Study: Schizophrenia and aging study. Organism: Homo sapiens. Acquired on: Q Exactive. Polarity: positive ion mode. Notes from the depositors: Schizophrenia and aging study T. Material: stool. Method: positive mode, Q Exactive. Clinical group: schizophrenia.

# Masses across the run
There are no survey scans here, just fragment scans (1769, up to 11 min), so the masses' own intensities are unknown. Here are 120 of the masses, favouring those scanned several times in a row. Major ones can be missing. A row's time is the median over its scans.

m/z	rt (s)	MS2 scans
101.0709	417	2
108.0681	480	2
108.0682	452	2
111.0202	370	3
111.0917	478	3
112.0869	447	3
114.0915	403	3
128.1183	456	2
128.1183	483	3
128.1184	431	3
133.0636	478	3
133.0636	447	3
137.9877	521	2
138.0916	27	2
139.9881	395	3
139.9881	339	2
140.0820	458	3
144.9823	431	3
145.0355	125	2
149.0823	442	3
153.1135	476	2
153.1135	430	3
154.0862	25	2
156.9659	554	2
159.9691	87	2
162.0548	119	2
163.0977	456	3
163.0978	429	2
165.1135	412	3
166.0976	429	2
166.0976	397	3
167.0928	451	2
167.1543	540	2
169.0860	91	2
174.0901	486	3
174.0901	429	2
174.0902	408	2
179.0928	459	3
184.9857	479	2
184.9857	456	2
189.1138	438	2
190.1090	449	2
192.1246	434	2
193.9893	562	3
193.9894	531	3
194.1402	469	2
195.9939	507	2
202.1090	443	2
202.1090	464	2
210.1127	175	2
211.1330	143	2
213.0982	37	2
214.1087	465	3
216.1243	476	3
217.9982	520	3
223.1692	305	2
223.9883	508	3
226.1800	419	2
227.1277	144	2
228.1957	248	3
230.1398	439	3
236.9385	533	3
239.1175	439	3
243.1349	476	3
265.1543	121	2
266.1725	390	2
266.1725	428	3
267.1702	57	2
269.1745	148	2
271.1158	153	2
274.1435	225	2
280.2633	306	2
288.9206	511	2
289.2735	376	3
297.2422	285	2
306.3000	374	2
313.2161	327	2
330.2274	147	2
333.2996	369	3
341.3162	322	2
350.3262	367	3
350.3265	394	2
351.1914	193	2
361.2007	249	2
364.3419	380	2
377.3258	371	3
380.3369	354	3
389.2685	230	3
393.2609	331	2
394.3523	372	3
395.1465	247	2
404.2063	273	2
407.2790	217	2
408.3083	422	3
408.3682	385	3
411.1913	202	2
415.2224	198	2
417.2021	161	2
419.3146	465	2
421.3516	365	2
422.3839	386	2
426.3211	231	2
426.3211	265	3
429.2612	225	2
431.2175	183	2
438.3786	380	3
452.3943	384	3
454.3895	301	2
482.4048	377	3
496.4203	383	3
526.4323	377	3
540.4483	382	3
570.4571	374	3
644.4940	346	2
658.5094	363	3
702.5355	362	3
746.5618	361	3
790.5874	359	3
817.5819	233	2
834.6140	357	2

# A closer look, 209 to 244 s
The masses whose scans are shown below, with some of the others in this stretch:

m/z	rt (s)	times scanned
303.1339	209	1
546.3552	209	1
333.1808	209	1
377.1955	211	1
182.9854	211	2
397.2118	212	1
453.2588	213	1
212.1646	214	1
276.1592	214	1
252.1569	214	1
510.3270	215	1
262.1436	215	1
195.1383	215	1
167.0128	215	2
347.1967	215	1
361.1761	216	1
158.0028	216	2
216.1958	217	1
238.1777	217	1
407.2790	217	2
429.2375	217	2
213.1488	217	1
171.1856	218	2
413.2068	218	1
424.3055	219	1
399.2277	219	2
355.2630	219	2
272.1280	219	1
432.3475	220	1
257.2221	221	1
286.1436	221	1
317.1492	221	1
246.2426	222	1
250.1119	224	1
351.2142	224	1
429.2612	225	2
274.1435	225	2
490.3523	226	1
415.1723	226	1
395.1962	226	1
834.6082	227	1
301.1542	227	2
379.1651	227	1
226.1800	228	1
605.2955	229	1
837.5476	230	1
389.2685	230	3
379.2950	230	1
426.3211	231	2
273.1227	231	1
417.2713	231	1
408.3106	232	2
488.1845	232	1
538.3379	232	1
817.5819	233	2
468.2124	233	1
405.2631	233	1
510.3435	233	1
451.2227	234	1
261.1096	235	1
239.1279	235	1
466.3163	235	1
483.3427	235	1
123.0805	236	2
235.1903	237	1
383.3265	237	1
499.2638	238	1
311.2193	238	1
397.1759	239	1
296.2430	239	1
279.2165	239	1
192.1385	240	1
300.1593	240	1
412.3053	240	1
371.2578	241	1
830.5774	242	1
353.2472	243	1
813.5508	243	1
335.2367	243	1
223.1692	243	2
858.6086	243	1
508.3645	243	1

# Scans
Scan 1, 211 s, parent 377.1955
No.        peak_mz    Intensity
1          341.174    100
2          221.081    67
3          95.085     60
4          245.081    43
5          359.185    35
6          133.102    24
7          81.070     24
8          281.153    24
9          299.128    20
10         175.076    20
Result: Composition C21H29O6+; not identified further.
Fragment ions:
  81.070 C6H9+
  95.085 C7H11+
  133.102 C10H13+
  175.076 C11H11O2+
  221.081 C12H13O4+
  245.081 C14H13O4+
  281.153 C19H21O2+
  299.128 C18H19O4+
  341.174 C21H25O4+ (loss of 2 H2O)
  359.185 C21H27O5+ (loss of H2O)

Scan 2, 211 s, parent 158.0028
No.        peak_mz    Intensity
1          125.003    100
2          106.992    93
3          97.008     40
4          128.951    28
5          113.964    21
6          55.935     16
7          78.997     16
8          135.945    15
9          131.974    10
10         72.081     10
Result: Unassigned.

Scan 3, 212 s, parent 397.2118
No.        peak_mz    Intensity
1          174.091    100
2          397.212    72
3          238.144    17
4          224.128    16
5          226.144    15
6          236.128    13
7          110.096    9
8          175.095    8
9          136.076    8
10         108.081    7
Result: Likely formula C23H28N2O4 ([M+H]+, ion C23H29N2O4+).
Possible structures for C23H28N2O4 [M+H]+ (probability):
  Paynantheine, C=CC1CN2CCc3c([nH]c4cccc(OC)c34)C2CC1C(=COC)C(=O)OC, p=51%
  other, p=49%
Fragment ions:
  108.081 C7H10N+
  110.096 C7H12N+
  136.076 C8H10NO+
  174.091 C11H12NO+
  224.128 C12H18NO3+
  226.144 C12H20NO3+
  236.128 C13H18NO3+
  238.144 C13H20NO3+
  397.212 precursor

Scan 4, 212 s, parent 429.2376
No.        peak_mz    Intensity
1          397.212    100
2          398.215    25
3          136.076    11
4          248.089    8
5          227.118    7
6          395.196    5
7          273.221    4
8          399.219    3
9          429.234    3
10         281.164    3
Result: Tentative composition C24H33N2O5+.
Fragment ions:
  136.076 C8H10NO+
  227.118 C14H15N2O+
  395.196 C23H27N2O4+
  397.212 C23H29N2O4+ (loss of CH4O)
  429.234 precursor

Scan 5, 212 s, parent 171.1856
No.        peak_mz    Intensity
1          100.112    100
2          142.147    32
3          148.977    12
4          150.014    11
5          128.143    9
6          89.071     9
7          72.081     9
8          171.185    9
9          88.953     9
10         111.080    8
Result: Likely formula C10H22N2 ([M+H]+, ion C10H23N2+).
Possible structures for C10H22N2 [M+H]+ (probability):
  N,N,N',N'-tetraethylethene-1,2-diamine, CCN(C=CN(CC)CC)CC, p=17%
  other, p=83%
Fragment ions:
  72.081 C4H10N+ (loss of C6H13N)
  100.112 C6H14N+ (loss of C4H9N)
  128.143 C8H18N+ (loss of C2H5N)
  171.185 precursor

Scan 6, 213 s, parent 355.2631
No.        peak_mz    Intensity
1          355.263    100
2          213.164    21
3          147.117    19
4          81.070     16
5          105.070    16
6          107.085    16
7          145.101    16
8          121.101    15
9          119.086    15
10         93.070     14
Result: Composition C24H35O2+; not identified further. Likely class: Steroids and steroid derivatives.
Fragment ions:
  81.070 C6H9+
  93.070 C7H9+
  105.070 C8H9+
  107.085 C8H11+
  119.086 C9H11+
  121.101 C9H13+
  145.101 C11H13+
  147.117 C11H15+
  213.164 C16H21+
  355.263 precursor

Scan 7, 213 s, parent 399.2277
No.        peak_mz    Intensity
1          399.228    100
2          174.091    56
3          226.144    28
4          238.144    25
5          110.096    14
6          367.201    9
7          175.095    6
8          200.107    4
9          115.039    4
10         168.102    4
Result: [M+H]+, C23H30N2O4, CCC1CN2CCc3c([nH]c4cccc(OC)c34)C2CC1C(=COC)C(=O)OC, Mitragynine [level 2]. Compound class: Corynanthean-type alkaloids.
Fragment ions:
  110.096 C7H12N+
  168.102 C9H14NO2+
  174.091 C11H12NO+
  200.107 C13H14NO+
  226.144 C12H20NO3+
  238.144 C13H20NO3+
  367.201 C22H27N2O3+ (loss of CH4O)
  399.228 precursor

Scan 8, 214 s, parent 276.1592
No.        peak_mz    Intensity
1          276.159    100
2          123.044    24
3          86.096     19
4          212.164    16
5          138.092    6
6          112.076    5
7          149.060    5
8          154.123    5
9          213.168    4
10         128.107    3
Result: Likely formula C16H21NO3 ([M+H]+, ion C16H22NO3+).
Possible structures for C16H21NO3 [M+H]+ (probability):
  O=C(C=CCCc1ccc(O)c(O)c1)N1CCCCC1 (in silico), p=21%
  other, p=79%
Fragment ions:
  86.096 C5H12N+
  112.076 C6H10NO+
  123.044 C7H7O2+
  128.107 C7H14NO+
  138.092 C8H12NO+
  149.060 C9H9O2+
  154.123 C9H16NO+
  276.159 precursor

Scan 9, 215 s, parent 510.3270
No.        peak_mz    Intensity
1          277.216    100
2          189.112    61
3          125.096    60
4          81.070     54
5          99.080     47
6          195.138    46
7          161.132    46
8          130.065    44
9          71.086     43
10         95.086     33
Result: Composition C24H48NO10+; not identified further.
Fragment ions:
  71.086 C5H11+
  81.070 C6H9+
  95.086 C7H11+
  99.080 C6H11O+
  125.096 C8H13O+
  161.132 C12H17+
  189.112 C9H17O4+
  195.138 C12H19O2+
  277.216 C18H29O2+

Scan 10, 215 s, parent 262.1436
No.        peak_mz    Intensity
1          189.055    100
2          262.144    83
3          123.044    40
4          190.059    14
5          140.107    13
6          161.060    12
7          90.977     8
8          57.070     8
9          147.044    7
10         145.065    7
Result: Likely formula C15H19NO3 ([M+H]+, ion C15H20NO3+). Likely class: Phenols.
Possible structures for C15H19NO3 [M+H]+ (probability):
  CC(C)CNC(=O)C=CC=Cc1ccc(O)c(O)c1 (in silico), p=20%
  other, p=80%
Fragment ions:
  57.070 C4H9+
  123.044 C7H7O2+
  140.107 C8H14NO+
  145.065 C10H9O+
  147.044 C9H7O2+
  161.060 C10H9O2+
  189.055 C11H9O3+ (loss of C4H11N)
  262.144 precursor

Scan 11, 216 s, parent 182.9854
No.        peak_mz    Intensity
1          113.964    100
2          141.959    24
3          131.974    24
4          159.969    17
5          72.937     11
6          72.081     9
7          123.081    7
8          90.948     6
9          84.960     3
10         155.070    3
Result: Likely inorganic or metal-containing ion.

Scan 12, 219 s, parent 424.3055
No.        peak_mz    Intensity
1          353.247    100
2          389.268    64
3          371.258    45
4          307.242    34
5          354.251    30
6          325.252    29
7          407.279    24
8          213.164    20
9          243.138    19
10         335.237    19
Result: Likely 3-alpha-7-beta-12-keto, CC(CCC(=O)O)C1CCC2C3C(O)CC4CC(O)CCC4(C)C3CC(=O)C12C (C24H38O5, [M+NH4]+). Likely class: Steroids and steroid derivatives.
Possible structures for C24H38O5 [M+NH4]+ (probability):
  3-alpha-7-beta-12-keto, CC(CCC(=O)O)C1CCC2C3C(O)CC4CC(O)CCC4(C)C3CC(=O)C12C, p=79%
  other, p=21%
Fragment ions:
  213.164 C16H21+
  307.242 C23H31+
  325.252 C23H33O+
  335.237 C24H31O+
  353.247 C24H33O2+
  371.258 C24H35O3+ (loss of 2 H2O + NH3)
  389.268 C24H37O4+ (loss of H2O + NH3)
  407.279 C24H39O5+ (loss of NH3)

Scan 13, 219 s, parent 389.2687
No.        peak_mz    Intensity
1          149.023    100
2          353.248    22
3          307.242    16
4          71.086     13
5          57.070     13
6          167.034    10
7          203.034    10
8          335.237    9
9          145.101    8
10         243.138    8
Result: Composition C24H37O4+; not identified further. Likely class: Steroids and steroid derivatives.
Fragment ions:
  57.070 C4H9+
  71.086 C5H11+
  145.101 C11H13+
  149.023 C8H5O3+
  167.034 C8H7O4+
  243.138 C16H19O2+
  307.242 C23H31+
  335.237 C24H31O+ (loss of 3 H2O)
  353.248 C24H33O2+ (loss of 2 H2O)

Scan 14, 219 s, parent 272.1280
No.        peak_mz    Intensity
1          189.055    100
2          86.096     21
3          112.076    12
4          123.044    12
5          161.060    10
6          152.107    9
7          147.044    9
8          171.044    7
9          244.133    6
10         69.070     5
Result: Likely formula C16H17NO3 ([M+H]+, ion C16H18NO3+).
Possible structures for C16H17NO3 [M+H]+ (probability):
  O=C(C=CC=Cc1ccc(O)c(O)c1)N1C=CCCC1 (in silico), p=15%
  other, p=85%
Fragment ions:
  69.070 C5H9+
  86.096 C5H12N+
  112.076 C6H10NO+
  123.044 C7H7O2+
  147.044 C9H7O2+
  152.107 C9H14NO+
  161.060 C10H9O2+
  171.044 C11H7O2+
  189.055 C11H9O3+ (loss of C5H9N)
  244.133 C15H18NO2+ (loss of CO)

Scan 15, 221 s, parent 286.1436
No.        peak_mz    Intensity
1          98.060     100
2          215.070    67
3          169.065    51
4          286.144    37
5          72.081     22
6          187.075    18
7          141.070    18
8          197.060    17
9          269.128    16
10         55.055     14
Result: Likely formula C17H19NO3 ([M+H]+, ion C17H20NO3+).
Possible structures for C17H19NO3 [M+H]+ (probability):
  O=C(C=CC=CC=Cc1ccc(O)c(O)c1)N1CCCC1 (in silico), p=17%
  other, p=83%
Fragment ions:
  55.055 C4H7+
  72.081 C4H10N+
  98.060 C5H8NO+
  141.070 C11H9+
  169.065 C12H9O+
  187.075 C12H11O2+ (loss of C5H9NO)
  197.060 C13H9O2+ (loss of C4H11NO)
  215.070 C13H11O3+ (loss of C4H9N)
  286.144 precursor

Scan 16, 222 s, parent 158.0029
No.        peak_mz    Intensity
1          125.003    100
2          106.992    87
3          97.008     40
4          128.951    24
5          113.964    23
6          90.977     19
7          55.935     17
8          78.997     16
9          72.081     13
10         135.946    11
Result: Unknown.

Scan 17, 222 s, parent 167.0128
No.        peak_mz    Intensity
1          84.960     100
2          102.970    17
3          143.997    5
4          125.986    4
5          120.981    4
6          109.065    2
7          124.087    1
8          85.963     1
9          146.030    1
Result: Likely inorganic or metal-containing ion.

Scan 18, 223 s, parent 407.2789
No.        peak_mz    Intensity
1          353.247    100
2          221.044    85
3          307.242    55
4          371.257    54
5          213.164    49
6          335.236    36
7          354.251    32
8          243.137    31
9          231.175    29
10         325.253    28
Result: Appears at about the same time as scan 12, and the two masses fit one molecule, C24H38O5, as [M+NH4]+ there and [M+H]+ here. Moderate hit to 3-alpha-7-beta-12-keto, CC(CCC(=O)O)C1CCC2C3C(O)CC4CC(O)CCC4(C)C3CC(=O)C12C; C24H38O5 as [M+H]+. The formula is firmer than the structure. Belongs to Lipids and lipid-like molecules > Steroids and steroid derivatives.
Fragment ions:
  213.164 C16H21+
  231.175 C16H23O+
  307.242 C23H31+
  325.253 C23H33O+
  335.236 C24H31O+
  353.247 C24H33O2+ (loss of 3 H2O)
  371.257 C24H35O3+ (loss of 2 H2O)

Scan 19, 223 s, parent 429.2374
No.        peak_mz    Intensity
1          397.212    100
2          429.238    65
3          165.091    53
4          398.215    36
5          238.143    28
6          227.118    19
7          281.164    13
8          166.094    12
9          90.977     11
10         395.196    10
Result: Precursor loses CH4O to 397.212. Fragments with one fitting formula: 165.091 C10H13O2+.

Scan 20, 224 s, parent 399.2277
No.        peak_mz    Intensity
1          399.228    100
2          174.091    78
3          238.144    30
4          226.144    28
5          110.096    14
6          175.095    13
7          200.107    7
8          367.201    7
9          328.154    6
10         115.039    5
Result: C23H30N2O4, seen as [M+H]+. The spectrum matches Mitragynine, CCC1CN2CCc3c([nH]c4cccc(OC)c34)C2CC1C(=COC)C(=O)OC (MSI level 2).
Fragment ions:
  110.096 C7H12N+
  174.091 C11H12NO+
  200.107 C13H14NO+
  226.144 C12H20NO3+
  238.144 C13H20NO3+
  328.154 C19H22NO4+ (loss of C4H9N)
  367.201 C22H27N2O3+ (loss of CH4O)
  399.228 precursor

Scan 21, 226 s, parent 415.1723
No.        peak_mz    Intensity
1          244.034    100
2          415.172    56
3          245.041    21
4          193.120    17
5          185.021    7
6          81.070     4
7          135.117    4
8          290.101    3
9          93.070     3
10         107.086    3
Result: Likely formula C21H28O7 ([M+Na]+, ion C21H28NaO7+). Likely class: Coumarins and derivatives.
Possible structures for C21H28O7 [M+Na]+ (probability):
  CC(=CCOc1c(CCC(=O)O)c(O)cc2occc12)CCC(O)C(C)(C)O, p=14%
  COc1cc2ccc(=O)oc2c(OC)c1OCC=C(C)CCC(O)C(C)(C)O (in silico), p=12%
  Altissimacoumarin C, COc1cc2ccc(=O)oc2c(OC)c1OCC(O)C(C)(O)CCC=C(C)C, p=5%
  other, p=69%
Fragment ions:
  185.021 C9H6NaO3+
  193.120 C10H18NaO2+
  244.034 C11H9NaO5+•
  415.172 precursor

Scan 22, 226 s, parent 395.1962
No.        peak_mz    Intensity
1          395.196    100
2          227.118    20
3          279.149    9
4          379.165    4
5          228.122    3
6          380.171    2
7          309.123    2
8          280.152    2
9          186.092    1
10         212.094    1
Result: Likely formula C23H26N2O4 ([M+H]+, ion C23H27N2O4+).
Possible structures for C23H26N2O4 [M+H]+ (probability):
  C=CC1CN2C=Cc3c([nH]c4cccc(OC)c34)C2CC1C(=COC)C(=O)OC (in silico), p=11%
  other, p=89%
Fragment ions:
  186.092 C12H12NO+
  227.118 C14H15N2O+
  279.149 C18H19N2O+
  309.123 C18H17N2O3+ (loss of C5H10O)
  379.165 C22H23N2O4+ (loss of CH4)
  395.196 precursor

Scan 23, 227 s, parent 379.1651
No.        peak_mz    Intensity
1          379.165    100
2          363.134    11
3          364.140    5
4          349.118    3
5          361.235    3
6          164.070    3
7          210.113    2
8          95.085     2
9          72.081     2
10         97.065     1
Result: Fragments with one fitting formula: 97.065 C6H9O+, 95.085 C7H11+, 72.081 C4H10N+.

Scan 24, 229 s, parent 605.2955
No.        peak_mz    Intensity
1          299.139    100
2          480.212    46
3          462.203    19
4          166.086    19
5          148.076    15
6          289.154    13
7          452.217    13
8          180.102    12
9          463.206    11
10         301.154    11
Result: Likely formula C33H40N4O7 ([M+H]+, ion C33H41N4O7+). Likely class: Tetrapyrroles and derivatives.
Fragment ions:
  148.076 C9H10NO+
  166.086 C9H12NO2+
  180.102 C10H14NO2+
  289.154 C16H21N2O3+
  299.139 C17H19N2O3+
  301.154 C17H21N2O3+
  452.217 C25H30N3O5+
  462.203 C26H28N3O5+
  480.212 C26H30N3O6+

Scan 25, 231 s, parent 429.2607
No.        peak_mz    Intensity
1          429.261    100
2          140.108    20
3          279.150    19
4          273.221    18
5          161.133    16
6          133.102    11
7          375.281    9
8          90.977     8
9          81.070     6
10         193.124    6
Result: Tentative composition C21H37N2O7+. This ion alone may not settle the call.
Fragment ions:
  81.070 C6H9+
  133.102 C10H13+
  140.108 C8H14NO+
  161.133 C12H17+
  273.221 C19H29O+
  429.261 precursor

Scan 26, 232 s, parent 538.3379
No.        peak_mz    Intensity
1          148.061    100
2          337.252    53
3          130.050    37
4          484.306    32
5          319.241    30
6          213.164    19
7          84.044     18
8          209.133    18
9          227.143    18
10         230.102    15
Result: C29H47NO8, [M+H]+: Glu-CA or an isomer (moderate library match). CC(CCC(=O)NC(CCC(=O)O)C(=O)O)C1CCC2C3C(O)CC4CC(O)CCC4(C)C3CC(O)C12C Could also be Glu-aMCA (CC(CCC(=O)NC(CCC(=O)O)C(=O)O)C1CCC2C3C(O)C(O)C4CC(O)CCC4(C)C3CCC12C).
Fragment ions:
  84.044 C4H6NO+
  130.050 C5H8NO3+
  148.061 C5H10NO4+
  209.133 C16H17+
  213.164 C16H21+
  227.143 C16H19O+
  230.102 C10H16NO5+
  484.306 C29H42NO5+ (loss of 3 H2O)

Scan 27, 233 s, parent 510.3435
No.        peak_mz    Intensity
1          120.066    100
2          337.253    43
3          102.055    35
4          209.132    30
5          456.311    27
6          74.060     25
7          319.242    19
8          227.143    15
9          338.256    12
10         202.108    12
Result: Thr-CA, CC(O)C(NC(=O)CCC(C)C1CCC2C3C(O)CC4CC(O)CCC4(C)C3CC(O)C12C)C(=O)O or a close isomer (C28H47NO7, [M+H]+). Likely class: Steroids and steroid derivatives.
Fragment ions:
  74.060 C3H8NO+
  102.055 C4H8NO2+
  120.066 C4H10NO3+
  202.108 C9H16NO4+
  209.132 C16H17+
  227.143 C16H19O+
  456.311 C28H42NO4+ (loss of 3 H2O)

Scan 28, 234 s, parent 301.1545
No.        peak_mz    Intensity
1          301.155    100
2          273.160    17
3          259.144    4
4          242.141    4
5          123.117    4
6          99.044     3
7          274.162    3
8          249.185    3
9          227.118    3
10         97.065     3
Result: Composition C17H21N2O3+; not identified further.
Fragment ions:
  97.065 C6H9O+
  99.044 C5H7O2+
  123.117 C9H15+
  227.118 C14H15N2O+ (loss of C3H6O2)
  242.141 C15H18N2O+•
  259.144 C15H19N2O2+ (loss of C2H2O)
  273.160 C16H21N2O2+ (loss of CO)
  301.155 precursor

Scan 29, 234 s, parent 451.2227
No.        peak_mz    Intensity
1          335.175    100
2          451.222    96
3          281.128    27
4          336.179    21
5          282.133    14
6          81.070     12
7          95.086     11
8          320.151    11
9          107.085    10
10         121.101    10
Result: Tentative composition C26H31N2O5+.
Fragment ions:
  81.070 C6H9+
  95.086 C7H11+
  107.085 C8H11+
  121.101 C9H13+
  281.128 C17H17N2O2+
  320.151 C20H20N2O2+•
  335.175 C21H23N2O2+
  451.222 precursor

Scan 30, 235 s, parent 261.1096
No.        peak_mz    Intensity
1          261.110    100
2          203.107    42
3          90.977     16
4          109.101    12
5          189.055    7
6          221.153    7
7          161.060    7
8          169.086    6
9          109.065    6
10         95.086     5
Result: Likely formula C13H18O4 ([M+Na]+, ion C13H18NaO4+). Likely class: Benzene and substituted derivatives. This ion alone may not settle the call.
Fragment ions:
  95.086 C7H11+
  109.065 C7H9O+
  109.101 C8H13+
  161.060 C10H9O2+
  169.086 C9H13O3+ (loss of C4H5NaO)
  203.107 C13H15O2+
  261.110 precursor

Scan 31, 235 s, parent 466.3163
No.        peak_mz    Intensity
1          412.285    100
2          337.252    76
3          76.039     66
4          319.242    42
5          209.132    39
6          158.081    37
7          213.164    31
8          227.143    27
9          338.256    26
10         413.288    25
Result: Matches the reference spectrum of glycocholic acid. Formula C26H43NO6, ion [M+H]+, structure CC(CCC(=O)NCC(=O)O)C1CCC2C3C(O)CC4CC(O)CCC4(C)C3CC(O)C12C.
Fragment ions:
  76.039 C2H6NO2+
  158.081 C7H12NO3+
  209.132 C16H17+
  213.164 C16H21+
  227.143 C16H19O+
  319.242 C24H31+
  337.252 C24H33O+
  412.285 C26H38NO3+ (loss of 3 H2O)

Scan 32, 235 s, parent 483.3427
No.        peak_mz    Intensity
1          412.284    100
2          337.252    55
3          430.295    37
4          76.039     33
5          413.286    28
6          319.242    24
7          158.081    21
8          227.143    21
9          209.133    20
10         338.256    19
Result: Appears at about the same time as scan 31, and together they fit one molecule, C26H43NO6, as [M+H]+ there and [M+NH4]+ here. [M+NH4]+ of C26H43NO6. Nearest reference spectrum glycocholic acid, CC(CCC(=O)NCC(=O)O)C1CCC2C3C(O)CC4CC(O)CCC4(C)C3CC(O)C12C; the fit is partial, so an isomer is as likely.
Fragment ions:
  76.039 C2H6NO2+
  158.081 C7H12NO3+
  209.133 C16H17+
  227.143 C16H19O+
  319.242 C24H31+
  337.252 C24H33O+
  412.284 C26H38NO3+
  430.295 C26H40NO4+ (loss of 2 H2O + NH3)

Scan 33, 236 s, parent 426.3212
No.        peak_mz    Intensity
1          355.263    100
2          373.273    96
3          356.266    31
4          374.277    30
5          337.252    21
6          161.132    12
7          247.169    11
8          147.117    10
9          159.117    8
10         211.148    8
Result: Neutral formula C24H40O5 ([M+NH4]+); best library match cholic acid, SMILES C1C(O)C2C(CC(O)C3(C)C(C(C)CCC(=O)O)CCC23)C2(C)CCC(O)CC12. Class: Lipids and lipid-like molecules / Steroids and steroid derivatives.
Fragment ions:
  147.117 C11H15+
  159.117 C12H15+
  161.132 C12H17+
  337.252 C24H33O+
  355.263 C24H35O2+
  373.273 C24H37O3+ (loss of 2 H2O + NH3)

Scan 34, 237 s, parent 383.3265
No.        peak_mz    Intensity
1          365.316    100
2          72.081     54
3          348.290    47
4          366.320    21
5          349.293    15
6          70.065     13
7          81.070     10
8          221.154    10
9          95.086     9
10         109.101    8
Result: Likely formula C22H42N2O3 ([M+H]+, ion C22H43N2O3+).
Fragment ions:
  70.065 C4H8N+
  72.081 C4H10N+
  81.070 C6H9+
  95.086 C7H11+
  109.101 C8H13+
  348.290 C22H38NO2+ (loss of H2O + NH3)
  365.316 C22H41N2O2+ (loss of H2O)

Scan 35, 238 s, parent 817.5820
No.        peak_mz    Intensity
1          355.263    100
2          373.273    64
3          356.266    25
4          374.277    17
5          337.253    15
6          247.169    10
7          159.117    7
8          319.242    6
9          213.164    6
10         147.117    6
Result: Elutes with scan 33, and together they fit one molecule, C24H40O5, as [M+NH4]+ there and [2M+H]+ here. That would make the ion C48H81O10+.
Fragment ions:
  147.117 C11H15+
  159.117 C12H15+
  213.164 C16H21+
  247.169 C16H23O2+
  319.242 C24H31+
  337.253 C24H33O+
  355.263 C24H35O2+
  373.273 C24H37O3+

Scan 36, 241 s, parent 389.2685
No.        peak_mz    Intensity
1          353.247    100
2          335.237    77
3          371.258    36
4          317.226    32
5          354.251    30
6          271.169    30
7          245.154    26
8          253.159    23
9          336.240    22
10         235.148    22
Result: Composition C24H37O4+; not identified further. Likely class: Steroids and steroid derivatives.
Fragment ions:
  245.154 C16H21O2+
  271.169 C18H23O2+
  317.226 C24H29+
  335.237 C24H31O+ (loss of 3 H2O)
  353.247 C24H33O2+ (loss of 2 H2O)
  371.258 C24H35O3+ (loss of H2O)

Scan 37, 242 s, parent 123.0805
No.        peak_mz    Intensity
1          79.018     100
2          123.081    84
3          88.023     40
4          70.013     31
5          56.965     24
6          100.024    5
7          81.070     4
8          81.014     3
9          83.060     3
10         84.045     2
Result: Likely formula C8H10O ([M+H]+, ion C8H11O+).
Fragment ions:
  79.018 C5H3O+ (loss of C3H8)
  81.070 C6H9+ (loss of C2H2O)
  123.081 precursor

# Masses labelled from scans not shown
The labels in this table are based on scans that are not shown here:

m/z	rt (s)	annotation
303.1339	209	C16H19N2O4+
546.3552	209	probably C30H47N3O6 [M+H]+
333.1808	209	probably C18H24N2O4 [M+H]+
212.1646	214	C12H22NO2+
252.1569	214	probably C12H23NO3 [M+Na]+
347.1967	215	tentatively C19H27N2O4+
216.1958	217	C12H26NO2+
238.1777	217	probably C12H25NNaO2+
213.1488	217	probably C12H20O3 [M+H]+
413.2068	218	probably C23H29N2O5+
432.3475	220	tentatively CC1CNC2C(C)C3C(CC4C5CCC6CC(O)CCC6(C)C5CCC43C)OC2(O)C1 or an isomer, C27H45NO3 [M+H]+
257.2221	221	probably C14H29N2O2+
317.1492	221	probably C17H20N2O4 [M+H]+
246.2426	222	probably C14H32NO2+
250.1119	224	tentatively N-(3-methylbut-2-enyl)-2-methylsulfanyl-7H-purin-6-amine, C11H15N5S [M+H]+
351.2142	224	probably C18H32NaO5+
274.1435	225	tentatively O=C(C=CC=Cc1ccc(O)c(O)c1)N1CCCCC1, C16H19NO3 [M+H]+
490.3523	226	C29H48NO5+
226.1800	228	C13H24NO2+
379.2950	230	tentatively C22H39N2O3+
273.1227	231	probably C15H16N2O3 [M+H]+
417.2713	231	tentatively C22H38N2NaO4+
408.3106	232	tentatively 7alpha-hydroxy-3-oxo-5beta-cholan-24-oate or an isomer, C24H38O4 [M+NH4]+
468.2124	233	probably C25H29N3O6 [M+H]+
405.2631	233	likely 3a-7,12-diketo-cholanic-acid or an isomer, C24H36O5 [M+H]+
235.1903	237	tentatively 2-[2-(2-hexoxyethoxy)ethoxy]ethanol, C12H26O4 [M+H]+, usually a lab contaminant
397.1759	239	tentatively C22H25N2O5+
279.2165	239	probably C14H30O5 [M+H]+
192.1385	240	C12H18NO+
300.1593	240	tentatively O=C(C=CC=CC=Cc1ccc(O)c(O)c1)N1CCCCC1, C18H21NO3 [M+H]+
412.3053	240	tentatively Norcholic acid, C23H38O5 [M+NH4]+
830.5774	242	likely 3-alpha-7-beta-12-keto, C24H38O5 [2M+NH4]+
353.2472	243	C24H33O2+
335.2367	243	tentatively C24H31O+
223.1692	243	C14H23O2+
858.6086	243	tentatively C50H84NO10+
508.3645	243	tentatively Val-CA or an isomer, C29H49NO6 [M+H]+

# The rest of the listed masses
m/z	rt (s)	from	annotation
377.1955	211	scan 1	C21H29O6+
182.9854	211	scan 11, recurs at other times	probably an inorganic or metal-containing ion (perhaps background, or a peak's tail)
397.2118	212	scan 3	probably C23H28N2O4 [M+H]+
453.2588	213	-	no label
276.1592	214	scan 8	probably C16H21NO3 [M+H]+
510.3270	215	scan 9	C24H48NO10+
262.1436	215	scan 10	probably C15H19NO3 [M+H]+
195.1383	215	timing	probably [M+H-H2O]+ of the molecule that gives 213.1488 (C12H20O3)
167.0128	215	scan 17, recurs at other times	probably an inorganic or metal-containing ion (perhaps background, or a peak's tail)
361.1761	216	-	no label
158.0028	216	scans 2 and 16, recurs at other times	no label (perhaps background, or a peak's tail)
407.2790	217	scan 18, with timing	probably [M+H]+ of the molecule that gives 424.3055 (likely 3-alpha-7-beta-12-keto)
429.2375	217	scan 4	tentatively C24H33N2O5+
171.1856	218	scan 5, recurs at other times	probably C10H22N2 [M+H]+ (perhaps background, or a peak's tail)
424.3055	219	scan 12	likely 3-alpha-7-beta-12-keto, C24H38O5 [M+NH4]+
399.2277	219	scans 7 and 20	putatively Mitragynine, C23H30N2O4 [M+H]+
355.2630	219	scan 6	C24H35O2+
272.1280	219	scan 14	probably C16H17NO3 [M+H]+
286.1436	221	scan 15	probably C17H19NO3 [M+H]+
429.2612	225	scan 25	tentatively C21H37N2O7+
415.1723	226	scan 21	probably C21H28O7 [M+Na]+
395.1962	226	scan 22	probably C23H26N2O4 [M+H]+
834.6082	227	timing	probably [2M+NH4]+ of the molecule that gives 426.3211 (putatively cholic acid)
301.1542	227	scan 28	C17H21N2O3+
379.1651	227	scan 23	no label
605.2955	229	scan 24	probably C33H40N4O7 [M+H]+
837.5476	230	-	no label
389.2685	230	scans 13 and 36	C24H37O4+
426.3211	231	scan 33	putatively cholic acid, C24H40O5 [M+NH4]+
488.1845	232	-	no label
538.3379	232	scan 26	tentatively Glu-CA or an isomer, C29H47NO8 [M+H]+
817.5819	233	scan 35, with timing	probably [2M+H]+ of the molecule that gives 426.3211 (putatively cholic acid)
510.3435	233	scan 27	Thr-CA or an isomer, C28H47NO7 [M+H]+
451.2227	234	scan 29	tentatively C26H31N2O5+
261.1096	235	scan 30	probably C13H18O4 [M+Na]+
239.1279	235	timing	probably [M+H]+ of the molecule that gives 261.1096 (C13H18O4)
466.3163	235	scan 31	putatively glycocholic acid, C26H43NO6 [M+H]+
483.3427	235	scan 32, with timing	probably [M+NH4]+ of the molecule that gives 466.3163 (putatively glycocholic acid)
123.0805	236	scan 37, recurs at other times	probably C8H10O [M+H]+ (perhaps background, or a peak's tail)
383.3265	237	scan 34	probably C22H42N2O3 [M+H]+
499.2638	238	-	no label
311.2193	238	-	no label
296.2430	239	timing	probably [M+NH4]+ of the molecule that gives 279.2165 (C14H30O5)
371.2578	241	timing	probably [M+H-2H2O]+ of the molecule that gives 830.5774 (likely 3-alpha-7-beta-12-keto)
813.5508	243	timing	probably [2M+H]+ of the molecule that gives 830.5774 (likely 3-alpha-7-beta-12-keto)

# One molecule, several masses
- At 217 s, 2 masses probably come from one molecule, C12H20O3: 213.1488 [M+H]+ and 195.1383 [M+H-H2O]+.
- At 219 s, 2 masses probably come from one molecule, likely 3-alpha-7-beta-12-keto (C24H38O5): 424.3055 [M+NH4]+ and 407.2790 [M+H]+.
- At 231 s, 3 masses probably come from one molecule, putatively cholic acid (C24H40O5): 426.3211 [M+NH4]+, 817.5819 [2M+H]+ and 834.6082 [2M+NH4]+.
- At 235 s, 2 masses probably come from one molecule, C13H18O4: 261.1096 [M+Na]+ and 239.1279 [M+H]+.
- At 235 s, 2 masses probably come from one molecule, putatively glycocholic acid (C26H43NO6): 466.3163 [M+H]+ and 483.3427 [M+NH4]+.
- At 239 s, 2 masses probably come from one molecule, C14H30O5: 279.2165 [M+H]+ and 296.2430 [M+NH4]+.
- At 242 s, 3 masses probably come from one molecule, likely 3-alpha-7-beta-12-keto (C24H38O5): 830.5774 [2M+NH4]+, 371.2578 [M+H-2H2O]+ and 813.5508 [2M+H]+.